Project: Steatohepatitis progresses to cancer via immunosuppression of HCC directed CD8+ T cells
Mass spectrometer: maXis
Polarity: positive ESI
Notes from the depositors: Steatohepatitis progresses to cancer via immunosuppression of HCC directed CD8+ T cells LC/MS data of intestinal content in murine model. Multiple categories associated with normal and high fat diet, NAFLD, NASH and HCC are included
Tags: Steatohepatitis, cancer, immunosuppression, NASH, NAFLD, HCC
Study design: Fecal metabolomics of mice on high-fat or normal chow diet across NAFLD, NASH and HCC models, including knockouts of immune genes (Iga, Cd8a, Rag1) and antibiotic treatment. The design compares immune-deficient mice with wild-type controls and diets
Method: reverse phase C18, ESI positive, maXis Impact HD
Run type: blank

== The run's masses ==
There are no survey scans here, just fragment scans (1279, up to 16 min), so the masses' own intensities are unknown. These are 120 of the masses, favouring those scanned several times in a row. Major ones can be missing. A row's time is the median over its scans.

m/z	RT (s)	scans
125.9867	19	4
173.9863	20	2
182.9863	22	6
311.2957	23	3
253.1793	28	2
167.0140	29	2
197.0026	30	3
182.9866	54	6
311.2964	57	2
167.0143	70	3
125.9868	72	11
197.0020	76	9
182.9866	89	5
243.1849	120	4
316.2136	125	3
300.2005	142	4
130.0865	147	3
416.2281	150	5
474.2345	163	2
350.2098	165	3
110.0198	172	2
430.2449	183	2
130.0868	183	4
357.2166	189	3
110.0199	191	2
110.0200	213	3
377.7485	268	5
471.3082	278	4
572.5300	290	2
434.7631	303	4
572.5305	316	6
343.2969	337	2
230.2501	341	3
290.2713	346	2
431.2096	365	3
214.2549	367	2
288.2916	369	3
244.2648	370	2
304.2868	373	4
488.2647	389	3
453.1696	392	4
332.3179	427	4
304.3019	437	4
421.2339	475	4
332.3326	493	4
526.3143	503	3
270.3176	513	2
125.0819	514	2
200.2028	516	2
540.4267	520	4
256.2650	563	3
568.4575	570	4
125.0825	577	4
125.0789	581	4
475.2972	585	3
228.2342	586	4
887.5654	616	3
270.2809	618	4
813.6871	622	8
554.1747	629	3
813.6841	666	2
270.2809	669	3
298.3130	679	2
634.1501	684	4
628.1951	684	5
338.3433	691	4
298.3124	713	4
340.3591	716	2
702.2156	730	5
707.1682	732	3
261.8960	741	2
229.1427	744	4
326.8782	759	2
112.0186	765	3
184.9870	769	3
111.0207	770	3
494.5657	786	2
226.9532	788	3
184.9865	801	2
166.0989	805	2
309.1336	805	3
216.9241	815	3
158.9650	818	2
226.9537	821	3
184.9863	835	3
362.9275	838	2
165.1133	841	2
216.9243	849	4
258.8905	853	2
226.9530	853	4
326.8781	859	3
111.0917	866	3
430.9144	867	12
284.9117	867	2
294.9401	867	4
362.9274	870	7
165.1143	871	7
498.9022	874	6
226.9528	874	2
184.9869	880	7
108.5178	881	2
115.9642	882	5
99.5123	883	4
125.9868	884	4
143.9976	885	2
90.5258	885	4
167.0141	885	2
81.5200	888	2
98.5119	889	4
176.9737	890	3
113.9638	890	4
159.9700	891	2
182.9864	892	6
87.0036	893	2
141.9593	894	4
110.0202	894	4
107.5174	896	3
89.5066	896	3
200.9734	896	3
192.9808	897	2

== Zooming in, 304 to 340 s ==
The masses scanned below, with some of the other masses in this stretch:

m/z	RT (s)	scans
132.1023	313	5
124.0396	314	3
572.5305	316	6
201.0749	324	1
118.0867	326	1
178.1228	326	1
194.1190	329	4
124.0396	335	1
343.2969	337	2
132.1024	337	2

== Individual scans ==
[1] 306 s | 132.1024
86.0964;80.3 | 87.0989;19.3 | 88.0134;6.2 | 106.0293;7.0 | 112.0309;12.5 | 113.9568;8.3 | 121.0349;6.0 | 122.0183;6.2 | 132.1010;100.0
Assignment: C6H14NO2+; most likely C6H13NO2 as [M+H]+. No structure assigned. Confidence 0.92. Likely class: Carboxylic acids and derivatives. A better scan would help confirm this.
Assigned peaks:
- 132.1010: C6H14NO2+ (precursor)
- 86.0964: C5H12N+
Structure candidates for C6H13NO2 [M+H]+, most likely first:
- Leucine, CC(C)CC(N)C(=O)O 0.31
- Isoleucine, CCC(C)C(N)C(=O)O 0.03
- none of these 0.66

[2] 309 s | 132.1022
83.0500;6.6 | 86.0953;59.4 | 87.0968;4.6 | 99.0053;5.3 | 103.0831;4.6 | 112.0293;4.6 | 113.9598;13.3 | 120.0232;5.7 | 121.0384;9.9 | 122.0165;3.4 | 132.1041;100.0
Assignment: By mass alone: 86.0953 C5H12N+. Formula candidates: C6H14NO2+, score 0.39. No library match.

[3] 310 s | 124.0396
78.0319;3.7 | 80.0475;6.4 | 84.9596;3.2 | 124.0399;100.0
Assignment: The ion is C6H6NO2+. A better scan would help confirm this.

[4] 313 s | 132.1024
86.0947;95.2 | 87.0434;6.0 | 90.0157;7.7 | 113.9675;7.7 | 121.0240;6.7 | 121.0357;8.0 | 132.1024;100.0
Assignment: Tentatively Leucine, CC(C)CC(N)C(=O)O or a related isomer (C6H13NO2, [M+H]+). Confidence 0.63.
Assigned peaks:
- 132.1024: C6H14NO2+ (precursor)
- 87.0434: C4H7O2+
- 86.0947: C5H12N+

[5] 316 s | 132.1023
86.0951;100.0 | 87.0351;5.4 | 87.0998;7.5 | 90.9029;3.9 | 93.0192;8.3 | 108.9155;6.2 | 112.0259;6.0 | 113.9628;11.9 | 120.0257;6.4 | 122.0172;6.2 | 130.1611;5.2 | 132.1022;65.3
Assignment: C6H14NO2+; most likely C6H13NO2 as [M+H]+. No structure assigned. Confidence 0.90. Likely class: Carboxylic acids and derivatives. A better scan would help confirm this.
Assigned peaks:
- 132.1022: C6H14NO2+ (precursor)
- 86.0951: C5H12N+
Structure candidates for C6H13NO2 [M+H]+, most likely first:
- Leucine, CC(C)CC(N)C(=O)O 0.16
- Isoleucine, CCC(C)C(N)C(=O)O 0.05
- (2-amino-3-methylbutan-2-yl) formate, CC(C)C(C)(N)OC=O 0.04
- none of these 0.75

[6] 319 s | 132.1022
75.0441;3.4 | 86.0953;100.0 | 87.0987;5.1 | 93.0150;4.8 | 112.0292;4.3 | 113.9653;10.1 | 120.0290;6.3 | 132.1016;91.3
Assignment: Tentatively Leucine, CC(C)CC(N)C(=O)O or a related isomer (C6H13NO2, [M+H]+). Confidence 0.61. Likely class: Carboxylic acids and derivatives.
Assigned peaks:
- 132.1016: C6H14NO2+ (precursor)
- 86.0953: C5H12N+

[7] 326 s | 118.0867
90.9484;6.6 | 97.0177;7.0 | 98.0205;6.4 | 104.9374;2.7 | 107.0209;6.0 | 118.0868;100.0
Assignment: Ion formula probably C5H12NO2+. A better scan would help confirm this.

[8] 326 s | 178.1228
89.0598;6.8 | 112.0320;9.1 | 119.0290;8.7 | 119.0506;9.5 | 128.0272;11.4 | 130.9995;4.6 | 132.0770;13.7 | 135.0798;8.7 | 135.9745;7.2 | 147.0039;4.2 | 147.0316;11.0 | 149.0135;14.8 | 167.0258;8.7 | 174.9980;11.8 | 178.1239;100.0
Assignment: Ion formula probably C11H16NO+. A better scan would help confirm this.

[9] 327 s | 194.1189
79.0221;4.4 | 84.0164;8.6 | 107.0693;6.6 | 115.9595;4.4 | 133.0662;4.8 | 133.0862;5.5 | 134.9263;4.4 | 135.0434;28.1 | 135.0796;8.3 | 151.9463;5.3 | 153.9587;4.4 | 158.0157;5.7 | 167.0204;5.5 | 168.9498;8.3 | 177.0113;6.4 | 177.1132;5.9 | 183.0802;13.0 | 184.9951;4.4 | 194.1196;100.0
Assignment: Ion formula probably C11H16NO2+. A better scan would help confirm this.

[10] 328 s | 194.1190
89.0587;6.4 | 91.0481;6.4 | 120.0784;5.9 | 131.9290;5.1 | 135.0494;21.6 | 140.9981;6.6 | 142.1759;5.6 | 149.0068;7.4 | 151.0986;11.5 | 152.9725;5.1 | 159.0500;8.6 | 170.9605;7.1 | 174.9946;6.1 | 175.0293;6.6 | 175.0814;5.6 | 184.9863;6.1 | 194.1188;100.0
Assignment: Ion formula probably C11H16NO2+. A better scan would help confirm this.

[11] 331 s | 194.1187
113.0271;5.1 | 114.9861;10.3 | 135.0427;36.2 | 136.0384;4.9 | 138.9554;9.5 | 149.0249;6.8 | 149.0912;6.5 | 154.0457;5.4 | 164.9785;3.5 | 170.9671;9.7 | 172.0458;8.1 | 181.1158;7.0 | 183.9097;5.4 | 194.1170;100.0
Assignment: Ion formula probably C11H16NO2+. A better scan would help confirm this.

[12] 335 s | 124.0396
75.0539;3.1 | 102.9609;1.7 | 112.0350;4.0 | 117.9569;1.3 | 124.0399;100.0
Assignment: Ion formula probably C6H6NO2+. A better scan would help confirm this.

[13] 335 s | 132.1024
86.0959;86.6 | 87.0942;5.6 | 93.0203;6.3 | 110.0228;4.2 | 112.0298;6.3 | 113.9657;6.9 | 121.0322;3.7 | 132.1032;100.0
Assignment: C6H14NO2+; most likely C6H13NO2 as [M+H]+. No structure assigned. Confidence 0.89. Likely class: Carboxylic acids and derivatives. A better scan would help confirm this.
Assigned peaks:
- 132.1032: C6H14NO2+ (precursor)
- 86.0959: C5H12N+
Structure candidates for C6H13NO2 [M+H]+, most likely first:
- Leucine, CC(C)CC(N)C(=O)O 0.23
- none of these 0.77

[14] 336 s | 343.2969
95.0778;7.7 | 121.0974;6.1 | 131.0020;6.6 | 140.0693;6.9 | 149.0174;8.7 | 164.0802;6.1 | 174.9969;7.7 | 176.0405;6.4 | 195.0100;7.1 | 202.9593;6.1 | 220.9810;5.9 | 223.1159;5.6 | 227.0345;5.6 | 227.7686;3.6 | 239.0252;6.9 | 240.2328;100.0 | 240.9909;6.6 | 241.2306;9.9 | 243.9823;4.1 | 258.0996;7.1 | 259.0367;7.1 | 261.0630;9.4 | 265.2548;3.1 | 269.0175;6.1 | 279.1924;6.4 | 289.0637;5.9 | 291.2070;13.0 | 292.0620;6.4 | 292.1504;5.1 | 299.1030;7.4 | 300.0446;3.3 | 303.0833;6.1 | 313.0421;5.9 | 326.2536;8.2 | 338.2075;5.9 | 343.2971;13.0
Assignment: Ion formula probably C19H39N2O3+. Confidence 0.90.
Assigned peaks:
- 343.2971: C19H39N2O3+ (precursor)
- 240.2328: C15H30NO+
- 140.0693: C7H10NO2+
- 121.0974: C4H13N2O2+

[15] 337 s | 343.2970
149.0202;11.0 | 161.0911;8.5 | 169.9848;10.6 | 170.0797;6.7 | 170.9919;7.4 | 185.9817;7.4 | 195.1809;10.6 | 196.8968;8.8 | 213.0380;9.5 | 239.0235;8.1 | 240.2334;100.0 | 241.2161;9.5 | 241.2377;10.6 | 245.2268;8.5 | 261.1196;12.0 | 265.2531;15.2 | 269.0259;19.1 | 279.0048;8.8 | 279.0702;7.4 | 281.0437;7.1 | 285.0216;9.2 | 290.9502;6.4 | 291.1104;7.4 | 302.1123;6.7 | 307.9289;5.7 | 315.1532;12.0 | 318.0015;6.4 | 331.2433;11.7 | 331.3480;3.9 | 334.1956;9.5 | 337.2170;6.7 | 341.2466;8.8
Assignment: Ion formula probably C19H39N2O3+. Confidence 0.90.
Assigned peaks:
- 265.2531: C18H33O+
- 245.2268: C18H29+
- 241.2161: C15H29O2+
- 240.2334: C15H30NO+
- 170.0797: C8H12NO3+
- 161.0911: C6H13N2O3+

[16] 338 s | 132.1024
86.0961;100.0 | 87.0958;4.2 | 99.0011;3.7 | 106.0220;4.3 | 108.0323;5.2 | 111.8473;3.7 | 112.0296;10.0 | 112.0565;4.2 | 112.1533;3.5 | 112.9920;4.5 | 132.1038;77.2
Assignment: Neutral losses: CH2O2 to 86.0961. By mass alone: 86.0961 C5H12N+. Formula candidates: C6H14NO2+, score 0.13. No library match.

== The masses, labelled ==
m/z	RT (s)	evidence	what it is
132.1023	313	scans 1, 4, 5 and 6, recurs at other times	tentatively Leucine or an isomer, C6H13NO2 [M+H]+ (perhaps background, or a peak's tail)
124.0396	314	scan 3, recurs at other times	probably C6H6NO2+ (perhaps background, or a peak's tail)
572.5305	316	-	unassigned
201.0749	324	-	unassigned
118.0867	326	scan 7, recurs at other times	tentatively C5H12NO2+ (perhaps background, or a peak's tail)
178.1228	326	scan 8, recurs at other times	tentatively C11H16NO+ (perhaps background, or a peak's tail)
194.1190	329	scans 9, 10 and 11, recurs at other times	tentatively C11H16NO2+ (perhaps background, or a peak's tail)
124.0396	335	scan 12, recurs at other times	tentatively C6H6NO2+ (perhaps background, or a peak's tail)
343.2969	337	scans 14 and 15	tentatively C19H39N2O3+
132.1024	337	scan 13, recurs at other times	probably C6H13NO2 [M+H]+ (perhaps background, or a peak's tail)